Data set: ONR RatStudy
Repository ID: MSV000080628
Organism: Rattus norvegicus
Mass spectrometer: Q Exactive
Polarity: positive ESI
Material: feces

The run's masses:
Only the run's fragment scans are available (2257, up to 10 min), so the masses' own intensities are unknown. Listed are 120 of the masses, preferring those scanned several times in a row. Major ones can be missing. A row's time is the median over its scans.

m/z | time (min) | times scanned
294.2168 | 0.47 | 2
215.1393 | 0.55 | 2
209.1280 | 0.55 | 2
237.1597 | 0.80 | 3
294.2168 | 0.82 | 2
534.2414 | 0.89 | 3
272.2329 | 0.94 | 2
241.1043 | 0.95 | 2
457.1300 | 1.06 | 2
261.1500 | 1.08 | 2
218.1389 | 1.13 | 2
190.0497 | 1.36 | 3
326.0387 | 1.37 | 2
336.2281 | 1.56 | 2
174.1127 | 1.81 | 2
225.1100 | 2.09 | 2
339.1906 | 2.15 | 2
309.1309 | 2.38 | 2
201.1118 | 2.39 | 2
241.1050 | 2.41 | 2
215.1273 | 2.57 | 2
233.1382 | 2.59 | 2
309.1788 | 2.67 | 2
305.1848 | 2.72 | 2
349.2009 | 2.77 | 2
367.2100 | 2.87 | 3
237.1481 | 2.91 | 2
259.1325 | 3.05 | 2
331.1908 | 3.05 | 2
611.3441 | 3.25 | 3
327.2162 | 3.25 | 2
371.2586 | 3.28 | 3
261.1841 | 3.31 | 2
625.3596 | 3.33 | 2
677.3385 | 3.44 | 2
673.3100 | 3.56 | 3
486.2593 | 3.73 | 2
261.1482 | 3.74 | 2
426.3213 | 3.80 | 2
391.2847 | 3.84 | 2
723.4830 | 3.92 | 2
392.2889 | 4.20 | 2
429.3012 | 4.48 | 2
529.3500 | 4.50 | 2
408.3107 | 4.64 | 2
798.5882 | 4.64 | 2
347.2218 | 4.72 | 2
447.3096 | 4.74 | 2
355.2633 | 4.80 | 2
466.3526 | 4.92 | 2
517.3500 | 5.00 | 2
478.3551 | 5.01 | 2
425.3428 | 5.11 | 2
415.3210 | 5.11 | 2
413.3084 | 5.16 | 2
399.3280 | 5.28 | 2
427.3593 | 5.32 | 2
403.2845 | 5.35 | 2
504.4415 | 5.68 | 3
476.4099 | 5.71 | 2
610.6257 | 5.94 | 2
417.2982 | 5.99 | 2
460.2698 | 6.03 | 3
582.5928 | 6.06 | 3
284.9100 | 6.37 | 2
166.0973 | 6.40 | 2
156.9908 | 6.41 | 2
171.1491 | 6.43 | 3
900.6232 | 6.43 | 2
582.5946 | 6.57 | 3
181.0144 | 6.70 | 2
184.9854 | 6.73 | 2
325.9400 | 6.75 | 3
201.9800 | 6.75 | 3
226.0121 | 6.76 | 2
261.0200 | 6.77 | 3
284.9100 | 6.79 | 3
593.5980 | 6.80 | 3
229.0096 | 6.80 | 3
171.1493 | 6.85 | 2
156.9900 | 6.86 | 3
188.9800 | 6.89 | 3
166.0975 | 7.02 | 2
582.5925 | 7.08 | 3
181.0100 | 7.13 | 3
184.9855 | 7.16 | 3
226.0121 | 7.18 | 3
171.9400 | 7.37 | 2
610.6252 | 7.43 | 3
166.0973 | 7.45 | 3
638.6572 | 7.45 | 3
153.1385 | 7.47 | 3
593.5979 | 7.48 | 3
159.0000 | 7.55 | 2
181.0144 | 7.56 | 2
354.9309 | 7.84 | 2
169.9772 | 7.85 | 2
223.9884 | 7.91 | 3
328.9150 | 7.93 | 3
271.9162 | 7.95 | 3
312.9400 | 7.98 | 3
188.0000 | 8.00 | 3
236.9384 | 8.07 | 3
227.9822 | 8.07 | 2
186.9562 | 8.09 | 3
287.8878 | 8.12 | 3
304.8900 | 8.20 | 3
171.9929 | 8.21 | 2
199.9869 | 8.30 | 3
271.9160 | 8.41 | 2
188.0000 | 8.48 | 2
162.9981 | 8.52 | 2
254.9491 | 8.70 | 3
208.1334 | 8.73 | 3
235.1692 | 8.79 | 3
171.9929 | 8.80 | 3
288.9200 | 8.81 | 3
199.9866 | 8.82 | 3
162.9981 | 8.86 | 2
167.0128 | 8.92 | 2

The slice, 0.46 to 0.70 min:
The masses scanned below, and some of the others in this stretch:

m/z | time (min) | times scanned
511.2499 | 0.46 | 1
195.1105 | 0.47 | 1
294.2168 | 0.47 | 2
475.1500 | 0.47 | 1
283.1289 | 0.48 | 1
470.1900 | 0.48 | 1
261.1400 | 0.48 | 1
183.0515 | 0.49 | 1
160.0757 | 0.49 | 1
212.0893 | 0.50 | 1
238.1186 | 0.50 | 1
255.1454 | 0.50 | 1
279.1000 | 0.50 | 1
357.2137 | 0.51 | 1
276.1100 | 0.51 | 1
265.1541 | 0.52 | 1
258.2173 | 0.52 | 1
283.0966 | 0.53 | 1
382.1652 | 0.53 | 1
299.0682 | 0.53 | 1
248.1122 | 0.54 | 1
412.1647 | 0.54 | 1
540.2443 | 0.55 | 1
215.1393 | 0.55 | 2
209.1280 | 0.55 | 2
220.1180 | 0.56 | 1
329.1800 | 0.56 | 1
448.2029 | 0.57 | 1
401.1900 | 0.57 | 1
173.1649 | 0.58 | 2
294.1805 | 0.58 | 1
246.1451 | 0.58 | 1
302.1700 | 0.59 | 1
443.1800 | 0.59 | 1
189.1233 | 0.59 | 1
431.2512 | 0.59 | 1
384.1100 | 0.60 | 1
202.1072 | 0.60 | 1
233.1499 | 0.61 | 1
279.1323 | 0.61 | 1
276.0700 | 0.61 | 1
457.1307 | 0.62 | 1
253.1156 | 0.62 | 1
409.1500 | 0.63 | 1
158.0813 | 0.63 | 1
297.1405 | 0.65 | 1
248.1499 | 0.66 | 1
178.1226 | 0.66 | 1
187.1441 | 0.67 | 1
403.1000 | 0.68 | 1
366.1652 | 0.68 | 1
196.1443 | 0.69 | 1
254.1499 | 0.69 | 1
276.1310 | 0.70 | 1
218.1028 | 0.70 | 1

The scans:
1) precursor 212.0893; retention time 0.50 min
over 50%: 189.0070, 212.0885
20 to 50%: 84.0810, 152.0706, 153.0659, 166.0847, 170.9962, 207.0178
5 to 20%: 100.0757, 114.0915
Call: The ion is C8H15NNaO4+. This ion alone may not settle the call.

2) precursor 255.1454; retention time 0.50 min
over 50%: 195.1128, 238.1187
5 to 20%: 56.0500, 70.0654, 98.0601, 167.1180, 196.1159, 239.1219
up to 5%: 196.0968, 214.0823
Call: Ion C11H19N4O3+, likely [M+H]+ of C11H18N4O3; structure open. Confidence 0.79.
Structure candidates for C11H18N4O3 [M+H]+, most likely first:
20% NC(=O)NCCCC1NC(=O)C2CCCN2C1=O (in silico)
80% other
Assigned peaks:
m/z 238.1187 C11H16N3O3+ (NH3 lost)
m/z 196.0968 C10H14NO3+ (CH5N3 lost)
m/z 195.1128 C10H15N2O2+ (CH4N2O lost)
m/z 167.1180 C9H15N2O+ (C2H4N2O2 lost)
m/z 98.0601 C5H8NO+ (C6H11N3O2 lost)
m/z 70.0654 C4H8N+ (C7H11N3O3 lost)
m/z 56.0500 C3H6N+ (C8H13N3O3 lost)

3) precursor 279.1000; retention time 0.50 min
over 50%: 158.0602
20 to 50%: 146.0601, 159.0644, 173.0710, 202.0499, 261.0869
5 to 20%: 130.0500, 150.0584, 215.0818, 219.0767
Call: Ion C13H15N2O5+, likely [M+H]+ of C13H14N2O5; structure open. Confidence 0.80.
Structure candidates for C13H14N2O5 [M+H]+, most likely first:
15% CC(=O)NC(CC1(O)C(=O)Nc2ccccc21)C(=O)O (in silico)
5% CC(=O)N1C(C(=O)O)CC2(O)c3ccccc3NC12O
4% CC(=O)N1C(C(=O)O)CC2(O)c3cc(O)ccc3NC12
76% other
Assigned peaks:
m/z 261.0869 C13H13N2O4+ (H2O lost)
m/z 219.0767 C11H11N2O3+ (C2H4O2 lost)
m/z 215.0818 C12H11N2O2+ (CH2O2 + H2O lost)
m/z 202.0499 C11H8NO3+ (C2H7NO2 lost)
m/z 173.0710 C10H9N2O+ (C3H6O4 lost)
m/z 158.0602 C10H8NO+ (C3H7NO4 lost)
m/z 146.0601 C9H8NO+ (C4H7NO4 lost)
m/z 130.0500 C5H8NO3+ (C8H7NO2 lost)

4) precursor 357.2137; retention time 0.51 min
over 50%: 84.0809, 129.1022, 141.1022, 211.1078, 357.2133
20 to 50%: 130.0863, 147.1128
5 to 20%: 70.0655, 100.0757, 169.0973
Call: The ion is C16H29N4O5+. Confidence 0.99.
Structure candidates for C16H28N4O5 [M+H]+, most likely first:
26% PyroGlu-Val-Lys, CC(C)C(NC(=O)C1CCC(=O)N1)C(=O)NC(CCCCN)C(=O)O
74% other
Assigned peaks:
m/z 357.2133 precursor
m/z 211.1078 C10H15N2O3+ (C6H14N2O2 lost)
m/z 169.0973 C8H13N2O2+ (C8H16N2O3 lost)
m/z 147.1128 C6H15N2O2+
m/z 141.1022 C7H13N2O+
m/z 130.0863 C6H12NO2+
m/z 129.1022 C6H13N2O+
m/z 100.0757 C5H10NO+
m/z 84.0809 C5H10N+
m/z 70.0655 C4H8N+

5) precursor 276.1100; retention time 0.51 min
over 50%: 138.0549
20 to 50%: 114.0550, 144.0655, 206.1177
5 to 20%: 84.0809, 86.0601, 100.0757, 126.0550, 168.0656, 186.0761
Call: Small ions: 144.0655 C6H10NO3+, 114.0550 C5H8NO2+, 86.0601 C4H8NO+, 84.0809 C5H10N+.

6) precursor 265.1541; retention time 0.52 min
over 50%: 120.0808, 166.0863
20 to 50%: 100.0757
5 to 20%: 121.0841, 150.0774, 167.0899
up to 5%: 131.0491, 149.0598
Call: [M+H]+ of C14H20N2O3; a weak lead is 2-(5-aminopentanoylamino)-3-phenylpropanoic acid, NCCCCC(=O)NC(Cc1ccccc1)C(=O)O or something close to it. Confidence 0.52. Class: Carboxylic acids and derivatives.
Structure candidates for C14H20N2O3 [M+H]+, most likely first:
24% 2-(5-aminopentanoylamino)-3-phenylpropanoic acid, NCCCCC(=O)NC(Cc1ccccc1)C(=O)O
11% 2-(4-aminopentanoylamino)-3-phenylpropanoic acid, CC(N)CCC(=O)NC(Cc1ccccc1)C(=O)O
4% 2-[(4-amino-2-methylbutanoyl)amino]-3-phenylpropanoic acid, CC(CCN)C(=O)NC(Cc1ccccc1)C(=O)O
61% other
Assigned peaks:
m/z 166.0863 C9H12NO2+ (C5H9NO lost)
m/z 120.0808 C8H10N+ (C6H11NO3 lost)
m/z 100.0757 C5H10NO+ (C9H11NO2 lost)

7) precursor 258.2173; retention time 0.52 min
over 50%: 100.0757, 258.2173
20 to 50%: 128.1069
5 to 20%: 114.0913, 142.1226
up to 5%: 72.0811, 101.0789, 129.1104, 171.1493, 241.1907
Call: Ion C13H28N3O2+, likely [M+H]+ of C13H27N3O2; structure open. Confidence 0.86.
Structure candidates for C13H27N3O2 [M+H]+, most likely first:
12% CCCC(=O)NCCCCNCCCNC(C)=O (in silico)
7% CCCC(=O)NCCCNCCCCNC(C)=O (in silico)
81% other
Assigned peaks:
m/z 258.2173 precursor
m/z 241.1907 C13H25N2O2+ (NH3 lost)
m/z 142.1226 C8H16NO+ (C5H12N2O lost)
m/z 128.1069 C7H14NO+ (C6H14N2O lost)
m/z 114.0913 C6H12NO+ (C7H16N2O lost)
m/z 100.0757 C5H10NO+ (C8H18N2O lost)

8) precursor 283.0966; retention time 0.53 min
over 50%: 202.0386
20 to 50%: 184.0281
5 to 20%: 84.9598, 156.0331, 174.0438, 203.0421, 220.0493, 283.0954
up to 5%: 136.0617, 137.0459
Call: Likely calcium adduct ion: CaC11H19N2O4+. Confidence 0.77.

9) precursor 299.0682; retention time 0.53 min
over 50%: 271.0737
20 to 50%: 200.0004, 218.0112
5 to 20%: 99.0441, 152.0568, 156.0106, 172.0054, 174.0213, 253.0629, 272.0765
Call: Likely iron adduct ion: FeC11H19N2O4+. Confidence 0.75.

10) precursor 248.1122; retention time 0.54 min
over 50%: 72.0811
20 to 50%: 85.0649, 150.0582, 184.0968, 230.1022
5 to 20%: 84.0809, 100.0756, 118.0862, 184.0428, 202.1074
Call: Ion formula probably C14H18NOS+. Confidence 0.61.
Assigned peaks:
m/z 100.0756 C5H10NO+ (C9H8S lost)
m/z 85.0649 C5H9O+ (C9H9NS lost)
m/z 84.0809 C5H10N+ (C9H8OS lost)
m/z 72.0811 C4H10N+ (C10H8OS lost)

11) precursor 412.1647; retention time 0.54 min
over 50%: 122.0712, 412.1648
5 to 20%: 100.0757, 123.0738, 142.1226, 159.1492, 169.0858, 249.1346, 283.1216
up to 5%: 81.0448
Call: Ion formula probably C17H26N5O5S+. Confidence 0.55.
Structure candidates for C17H25N5O5S [M+H]+, most likely first:
14% CC(=O)NC(CSC(CCO)=C(C)N(C=O)Cc1cnc(C)nc1N)C(=O)O (in silico)
86% other
Assigned peaks:
m/z 412.1648 precursor
m/z 283.1216 C12H19N4O2S+ (C5H7NO3 lost)
m/z 249.1346 C12H17N4O2+ (C5H9NO3S lost)
m/z 169.0858 C9H13O3+
m/z 159.1492 C8H19N2O+
m/z 142.1226 C8H16NO+
m/z 122.0712 C6H8N3+
m/z 100.0757 C5H10NO+

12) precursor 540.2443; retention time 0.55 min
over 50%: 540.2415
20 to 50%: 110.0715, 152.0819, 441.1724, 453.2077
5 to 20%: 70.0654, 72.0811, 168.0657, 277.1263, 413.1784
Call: Small ions: 72.0811 C4H10N+, 70.0654 C4H8N+. Commonly read as 70.0654 (proline immonium), though other structures fit.

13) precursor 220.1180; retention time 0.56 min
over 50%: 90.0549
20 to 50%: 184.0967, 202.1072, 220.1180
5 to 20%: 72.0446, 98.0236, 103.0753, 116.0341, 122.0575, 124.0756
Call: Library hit: pantothenic acid; C9H17NO5; [M+H]+; O=C(NCCC(=O)O)C(O)C(C)(C)CO. Belongs to Organooxygen compounds.
Assigned peaks:
m/z 220.1180 precursor
m/z 202.1072 C9H16NO4+ (H2O lost)
m/z 184.0967 C9H14NO3+ (2 H2O lost)
m/z 124.0756 C7H10NO+
m/z 116.0341 C4H6NO3+ (*C(=O)NCCC(=O)O)
m/z 103.0753 C5H11O2+ (*C(O)C(C)(C)CO)
m/z 98.0236 C4H4NO2+
m/z 90.0549 C3H8NO2+ (C6H10O3 lost)
m/z 72.0446 C3H6NO+ (C6H12O4 lost)

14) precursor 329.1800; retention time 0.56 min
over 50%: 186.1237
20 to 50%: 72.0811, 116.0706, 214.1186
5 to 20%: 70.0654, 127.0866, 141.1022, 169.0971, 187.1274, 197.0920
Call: [M+H]+ of C14H24N4O5; a weak lead is Asn-Val-Pro, CC(C)C(NC(=O)C(N)CC(N)=O)C(=O)N1CCCC1C(=O)O or something close to it. Confidence 0.60.
Assigned peaks:
m/z 214.1186 C9H16N3O3+ (C5H9NO2 lost)
m/z 197.0920 C9H13N2O3+ (C5H12N2O2 lost)
m/z 186.1237 C8H16N3O2+ (C6H9NO3 lost)
m/z 169.0971 C8H13N2O2+ (C6H12N2O3 lost)
m/z 141.1022 C7H13N2O+ (C7H12N2O4 lost)
m/z 127.0866 C6H11N2O+
m/z 116.0706 C5H10NO2+
m/z 72.0811 C4H10N+
m/z 70.0654 C4H8N+

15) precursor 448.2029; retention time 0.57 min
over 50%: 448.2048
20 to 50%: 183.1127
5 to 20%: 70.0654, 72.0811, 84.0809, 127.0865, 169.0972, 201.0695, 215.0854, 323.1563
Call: Ranked ion formulas (unconfirmed): C26H27FN3O3+, score 0.24; C29H26N3O2+, score 0.16. Small ions: 84.0809 C5H10N+, 72.0811 C4H10N+, 70.0654 C4H8N+. Commonly read as 84.0809 (lysine or pipecolate immonium), 70.0654 (proline immonium), though other structures fit.

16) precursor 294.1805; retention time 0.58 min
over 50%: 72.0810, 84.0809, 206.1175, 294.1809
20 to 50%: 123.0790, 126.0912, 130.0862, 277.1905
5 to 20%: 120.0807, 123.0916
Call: Ion C15H24N3O3+, likely [M+H]+ of C15H23N3O3; structure open. Confidence 0.87. Class: Carboxylic acids and derivatives. A better scan would help confirm this.
Structure candidates for C15H23N3O3 [M+H]+, most likely first:
38% Lysylphenylalanine, NCCCCC(N)C(=O)NC(Cc1ccccc1)C(=O)O
9% phenylalanyllysine, NCCCCC(NC(=O)C(N)Cc1ccccc1)C(=O)O
53% other
Assigned peaks:
m/z 294.1809 precursor
m/z 206.1175 C12H16NO2+ (C3H8N2O lost)
m/z 130.0862 C6H12NO2+ (C9H12N2O lost)
m/z 126.0912 C7H12NO+ (C8H12N2O2 lost)
m/z 123.0916 C7H11N2+ (C8H13NO3 lost)
m/z 123.0790 C6H9N3+•
m/z 120.0807 C8H10N+ (C7H14N2O3 lost)
m/z 84.0809 C5H10N+
m/z 72.0810 C4H10N+

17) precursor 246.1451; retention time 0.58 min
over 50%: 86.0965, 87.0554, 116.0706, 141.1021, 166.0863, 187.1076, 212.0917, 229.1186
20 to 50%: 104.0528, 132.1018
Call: Ion C10H20N3O4+, likely [M+H]+ of C10H19N3O4; structure open. Confidence 0.98. Class: Carboxylic acids and derivatives.
Structure candidates for C10H19N3O4 [M+H]+, most likely first:
11% Asparaginyl-Isoleucine, CCC(C)C(NC(=O)C(N)CC(N)=O)C(=O)O
5% Asn-Leu, CC(C)CC(NC(=O)C(N)CC(N)=O)C(=O)O
84% other
Assigned peaks:
m/z 229.1186 C10H17N2O4+ (NH3 lost)
m/z 187.1076 C8H15N2O3+ (C2H5NO lost)
m/z 166.0863 C9H12NO2+
m/z 141.1021 C7H13N2O+ (C3H7NO3 lost)
m/z 132.1018 C6H14NO2+ (C4H6N2O2 lost)
m/z 116.0706 C5H10NO2+ (C5H10N2O2 lost)
m/z 87.0554 C3H7N2O+ (C7H13NO3 lost)
m/z 86.0965 C5H12N+ (C5H8N2O4 lost)

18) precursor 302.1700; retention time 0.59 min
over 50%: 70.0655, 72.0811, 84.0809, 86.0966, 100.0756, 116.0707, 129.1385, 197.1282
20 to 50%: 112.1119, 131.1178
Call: Ranked ion formulas (unconfirmed): C13H24N3O5+, score 0.21. Small ions: 129.1385 C7H17N2+, 116.0707 C5H10NO2+, 112.1119 C7H14N+, 86.0966 C5H12N+, 84.0809 C5H10N+, 72.0811 C4H10N+, 70.0655 C4H8N+. Commonly read as 86.0966 (leucine or isoleucine immonium), 84.0809 (lysine or pipecolate immonium), 70.0655 (proline immonium), though other structures fit.

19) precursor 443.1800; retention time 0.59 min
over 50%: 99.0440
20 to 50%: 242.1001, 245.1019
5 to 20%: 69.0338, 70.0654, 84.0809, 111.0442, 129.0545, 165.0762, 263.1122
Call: Small ions: 84.0809 C5H10N+, 70.0654 C4H8N+.

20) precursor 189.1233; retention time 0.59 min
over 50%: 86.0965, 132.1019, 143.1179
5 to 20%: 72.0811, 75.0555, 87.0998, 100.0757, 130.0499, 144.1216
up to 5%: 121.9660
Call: The ion is C8H17N2O3+. Confidence 1.00. Class: Carboxylic acids and derivatives.
Assigned peaks:
m/z 143.1179 C7H15N2O+ (CH2O2 lost)
m/z 132.1019 C6H14NO2+ (C2H3NO lost)
m/z 130.0499 C5H8NO3+ (C3H9N lost)
m/z 100.0757 C5H10NO+ (C3H7NO2 lost)
m/z 86.0965 C5H12N+ (C3H5NO3 lost)
m/z 75.0555 C2H7N2O+ (C6H10O2 lost)
m/z 72.0811 C4H10N+ (C4H7NO3 lost)

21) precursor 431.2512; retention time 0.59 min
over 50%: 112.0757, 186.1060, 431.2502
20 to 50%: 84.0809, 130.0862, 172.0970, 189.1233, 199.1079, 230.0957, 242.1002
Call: Small ions: 84.0809 C5H10N+. Commonly read as 84.0809 (lysine or pipecolate immonium), though other structures fit.

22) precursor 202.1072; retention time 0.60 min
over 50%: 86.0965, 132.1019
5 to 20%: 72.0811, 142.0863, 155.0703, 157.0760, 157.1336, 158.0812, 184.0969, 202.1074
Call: Elutes with scan 13, and together they fit one molecule, C9H17NO5, as [M+H]+ there and [M+H-H2O]+ here. That would make the ion C9H16NO4+.
Assigned peaks:
m/z 202.1074 precursor
m/z 184.0969 C9H14NO3+ (H2O lost)
m/z 158.0812 C7H12NO3+ (C2H4O lost)
m/z 155.0703 C8H11O3+ (CH5NO lost)
m/z 142.0863 C7H12NO2+ (C2H4O2 lost)
m/z 132.1019 C6H14NO2+ (C3H2O2 lost)
m/z 86.0965 C5H12N+ (C4H4O4 lost)
m/z 72.0811 C4H10N+ (C5H6O4 lost)

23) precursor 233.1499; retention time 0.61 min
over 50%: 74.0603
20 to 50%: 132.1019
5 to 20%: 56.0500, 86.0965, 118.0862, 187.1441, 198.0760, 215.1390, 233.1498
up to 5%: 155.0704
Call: Ion C10H21N2O4+, likely [M+H]+ of C10H20N2O4; structure open. Confidence 0.95. Class: Carboxylic acids and derivatives.
Assigned peaks:
m/z 233.1498 precursor
m/z 215.1390 C10H19N2O3+ (H2O lost)
m/z 187.1441 C9H19N2O2+ (CH2O2 lost)
m/z 155.0704 C8H11O3+
m/z 132.1019 C6H14NO2+ (C4H7NO2 lost)
m/z 118.0862 C5H12NO2+ (C5H9NO2 lost)
m/z 86.0965 C5H12N+ (C5H9NO4 lost)
m/z 74.0603 C3H8NO+ (C7H13NO3 lost)
m/z 56.0500 C3H6N+ (C7H15NO4 lost)

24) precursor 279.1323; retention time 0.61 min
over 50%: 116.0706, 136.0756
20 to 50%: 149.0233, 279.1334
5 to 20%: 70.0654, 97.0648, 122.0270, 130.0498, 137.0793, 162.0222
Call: Tentative: tyrosyl-proline (C14H18N2O4, [M+H]+), c1cc(O)ccc1CC(N)C(=O)N1CCCC1C(=O)O, or a close isomer. (Carboxylic acids and derivatives).
Assigned peaks:
m/z 279.1334 precursor
m/z 149.0233 C8H5O3+ (C6H14N2O lost)
m/z 136.0756 C8H10NO+ (C6H9NO3 lost)
m/z 116.0706 C5H10NO2+ (C9H9NO2 lost)
m/z 70.0654 C4H8N+

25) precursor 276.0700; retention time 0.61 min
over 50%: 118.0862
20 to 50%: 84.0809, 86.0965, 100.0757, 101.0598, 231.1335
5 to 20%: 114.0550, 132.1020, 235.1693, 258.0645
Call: Ranked ion formulas (unconfirmed): C10H14NO8+, score 0.13. Small ions: 118.0862 C5H12NO2+, 114.0550 C5H8NO2+, 86.0965 C5H12N+, 84.0809 C5H10N+. Commonly read as 86.0965 (leucine or isoleucine immonium), 84.0809 (lysine or pipecolate immonium), though other structures fit.

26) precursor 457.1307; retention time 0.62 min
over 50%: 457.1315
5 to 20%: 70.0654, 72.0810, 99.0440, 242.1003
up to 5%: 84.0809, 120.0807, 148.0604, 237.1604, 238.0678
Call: Small ions: 120.0807 C8H10N+, 84.0809 C5H10N+, 72.0810 C4H10N+, 70.0654 C4H8N+. Commonly read as 120.0807 (phenylalanine immonium), 84.0809 (lysine or pipecolate immonium), 70.0654 (proline immonium), though other structures fit.

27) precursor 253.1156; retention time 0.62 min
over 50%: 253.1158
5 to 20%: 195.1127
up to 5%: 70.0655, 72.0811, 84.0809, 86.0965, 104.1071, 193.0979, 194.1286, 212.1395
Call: [M+Na]+ of C10H18N2O4; best candidate, uncertain: N,N'-Diacetyl-lysine, CC(=O)NCCCCC(NC(C)=O)C(=O)O. Confidence 0.66. Class: Carboxylic acids and derivatives. This ion alone may not settle the call.
Assigned peaks:
m/z 253.1158 precursor
m/z 195.1127 C10H15N2O2+
m/z 193.0979 C10H13N2O2+
m/z 104.1071 C5H14NO+ (C5H4NNaO3 lost)
m/z 86.0965 C5H12N+ (C5H6NNaO4 lost)
m/z 84.0809 C5H10N+ (C5H8NNaO4 lost)
m/z 72.0811 C4H10N+ (C6H8NNaO4 lost)
m/z 70.0655 C4H8N+ (C6H10NNaO4 lost)

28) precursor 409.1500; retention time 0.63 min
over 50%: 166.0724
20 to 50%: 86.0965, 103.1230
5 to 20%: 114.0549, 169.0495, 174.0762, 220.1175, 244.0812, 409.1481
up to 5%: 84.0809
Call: Ranked ion formulas (unconfirmed): C13H25N6O7S+, score 0.12. Small ions: 114.0549 C5H8NO2+, 103.1230 C5H15N2+, 86.0965 C5H12N+. Commonly read as 86.0965 (leucine or isoleucine immonium), though other structures fit.

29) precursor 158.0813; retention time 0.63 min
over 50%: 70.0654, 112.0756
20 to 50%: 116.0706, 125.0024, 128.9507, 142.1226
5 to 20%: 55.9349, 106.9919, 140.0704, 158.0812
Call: [M+H]+ of C7H11NO3; best candidate, uncertain: N-acetylproline, CC(=O)N1CCCC1C(=O)O. Confidence 0.70.
Structure candidates for C7H11NO3 [M+H]+, most likely first:
70% N-acetylproline, CC(=O)N1CCCC1C(=O)O
30% other
Assigned peaks:
m/z 158.0812 precursor
m/z 140.0704 C7H10NO2+ (H2O lost)
m/z 116.0706 C5H10NO2+ (C2H2O lost)
m/z 112.0756 C6H10NO+ (CH2O2 lost)
m/z 70.0654 C4H8N+ (C3H4O3 lost)

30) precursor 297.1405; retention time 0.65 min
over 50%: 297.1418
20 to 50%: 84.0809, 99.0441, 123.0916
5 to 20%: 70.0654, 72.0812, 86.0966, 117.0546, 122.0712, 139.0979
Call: Small ions: 123.0916 C7H11N2+, 117.0546 C5H9O3+, 86.0966 C5H12N+, 84.0809 C5H10N+, 72.0812 C4H10N+, 70.0654 C4H8N+. Commonly read as 86.0966 (leucine or isoleucine immonium), 84.0809 (lysine or pipecolate immonium), 70.0654 (proline immonium), though other structures fit.

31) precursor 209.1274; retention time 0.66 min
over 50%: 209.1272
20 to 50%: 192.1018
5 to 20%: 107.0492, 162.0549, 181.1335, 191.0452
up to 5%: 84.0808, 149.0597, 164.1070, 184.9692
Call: Ion formula probably C9H18N2NaO2+. This ion alone may not settle the call.

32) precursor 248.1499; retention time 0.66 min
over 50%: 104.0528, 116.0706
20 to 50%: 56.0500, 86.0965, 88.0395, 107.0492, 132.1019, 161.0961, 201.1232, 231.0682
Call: Mass differences fit C6H10O5 to 86.0965. Small ions: 116.0706 C5H10NO2+, 88.0395 C3H6NO2+, 86.0965 C5H12N+, 56.0500 C3H6N+. Commonly read as 86.0965 (leucine or isoleucine immonium), though other structures fit.

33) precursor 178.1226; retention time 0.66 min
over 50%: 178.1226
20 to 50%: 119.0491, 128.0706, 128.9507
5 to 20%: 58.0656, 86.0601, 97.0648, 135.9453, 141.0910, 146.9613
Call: Ion C11H16NO+, likely [M+H]+ of C11H15NO; structure open.

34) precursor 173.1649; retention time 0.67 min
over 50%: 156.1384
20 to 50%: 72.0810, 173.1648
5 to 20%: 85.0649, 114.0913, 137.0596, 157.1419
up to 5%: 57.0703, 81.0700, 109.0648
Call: The ion is C9H21N2O+. Confidence 1.00. Class: Carboximidic acids and derivatives.
Assigned peaks:
m/z 173.1648 precursor
m/z 156.1384 C9H18NO+ (NH3 lost)
m/z 114.0913 C6H12NO+ (C3H9N lost)
m/z 85.0649 C5H9O+ (C4H12N2 lost)
m/z 72.0810 C4H10N+ (C5H11NO lost)
m/z 57.0703 C4H9+ (C5H12N2O lost)

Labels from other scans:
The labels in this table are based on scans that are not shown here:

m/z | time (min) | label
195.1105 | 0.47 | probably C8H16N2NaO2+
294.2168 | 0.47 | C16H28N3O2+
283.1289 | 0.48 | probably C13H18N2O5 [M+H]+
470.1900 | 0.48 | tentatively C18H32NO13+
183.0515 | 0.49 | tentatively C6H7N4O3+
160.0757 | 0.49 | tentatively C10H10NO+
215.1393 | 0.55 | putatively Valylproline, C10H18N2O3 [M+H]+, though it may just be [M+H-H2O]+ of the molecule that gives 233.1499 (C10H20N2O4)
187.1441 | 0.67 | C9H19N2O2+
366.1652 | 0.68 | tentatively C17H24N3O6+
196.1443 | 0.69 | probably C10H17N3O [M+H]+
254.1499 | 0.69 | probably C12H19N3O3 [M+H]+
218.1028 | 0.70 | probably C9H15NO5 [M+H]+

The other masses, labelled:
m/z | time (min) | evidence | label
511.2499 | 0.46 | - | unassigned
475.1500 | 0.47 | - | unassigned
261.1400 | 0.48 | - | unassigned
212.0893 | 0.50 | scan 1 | probably C8H15NNaO4+
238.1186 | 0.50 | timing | probably [M+H-NH3]+ of the molecule that gives 255.1454 (C11H18N4O3)
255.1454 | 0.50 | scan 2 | probably C11H18N4O3 [M+H]+
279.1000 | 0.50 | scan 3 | probably C13H14N2O5 [M+H]+
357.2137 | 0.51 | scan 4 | C16H29N4O5+
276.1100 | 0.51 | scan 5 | unassigned
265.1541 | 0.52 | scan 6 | tentatively 2-(5-aminopentanoylamino)-3-phenylpropanoic acid or an isomer, C14H20N2O3 [M+H]+
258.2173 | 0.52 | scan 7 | probably C13H27N3O2 [M+H]+
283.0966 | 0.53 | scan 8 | probably a calcium adduct ion
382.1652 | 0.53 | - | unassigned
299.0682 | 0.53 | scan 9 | probably an iron adduct ion
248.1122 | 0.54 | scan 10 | tentatively C14H18NOS+
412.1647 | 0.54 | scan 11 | tentatively C17H26N5O5S+
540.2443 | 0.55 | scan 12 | unassigned
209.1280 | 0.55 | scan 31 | tentatively C9H18N2NaO2+
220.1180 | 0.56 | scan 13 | putatively pantothenic acid, C9H17NO5 [M+H]+
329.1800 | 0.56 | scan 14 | tentatively Asn-Val-Pro or an isomer, C14H24N4O5 [M+H]+
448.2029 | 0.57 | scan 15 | unassigned
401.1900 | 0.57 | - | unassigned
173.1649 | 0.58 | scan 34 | C9H21N2O+
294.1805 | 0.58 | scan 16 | probably C15H23N3O3 [M+H]+
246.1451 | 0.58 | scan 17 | probably C10H19N3O4 [M+H]+
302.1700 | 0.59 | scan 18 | unassigned
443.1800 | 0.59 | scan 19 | unassigned
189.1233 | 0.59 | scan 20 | C8H17N2O3+
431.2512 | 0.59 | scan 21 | unassigned
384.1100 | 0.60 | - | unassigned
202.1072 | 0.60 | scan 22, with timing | probably [M+H-H2O]+ of the molecule that gives 220.1180 (putatively pantothenic acid)
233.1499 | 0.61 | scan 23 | probably C10H20N2O4 [M+H]+
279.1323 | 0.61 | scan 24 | tentatively tyrosyl-proline or an isomer, C14H18N2O4 [M+H]+
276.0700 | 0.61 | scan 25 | unassigned
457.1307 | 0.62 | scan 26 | unassigned
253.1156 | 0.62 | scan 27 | tentatively N,N'-Diacetyl-lysine, C10H18N2O4 [M+Na]+
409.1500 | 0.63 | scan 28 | unassigned
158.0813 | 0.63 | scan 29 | tentatively N-acetylproline, C7H11NO3 [M+H]+
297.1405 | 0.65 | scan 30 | unassigned
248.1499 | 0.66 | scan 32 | unassigned
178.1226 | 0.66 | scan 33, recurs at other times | probably C11H15NO [M+H]+ (perhaps background, or a peak's tail)
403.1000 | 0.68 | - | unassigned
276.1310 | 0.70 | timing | probably [M+Na]+ of the molecule that gives 254.1499 (C12H19N3O3)

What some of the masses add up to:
- At 0.50 min, 2 masses probably come from one molecule, C11H18N4O3: 255.1454 [M+H]+ and 238.1186 [M+H-NH3]+.
- At 0.56 min, 2 masses probably come from one molecule, putatively pantothenic acid (C9H17NO5): 220.1180 [M+H]+ and 202.1072 [M+H-H2O]+.
- At 0.69 min, 2 masses probably come from one molecule, C12H19N3O3: 254.1499 [M+H]+ and 276.1310 [M+Na]+.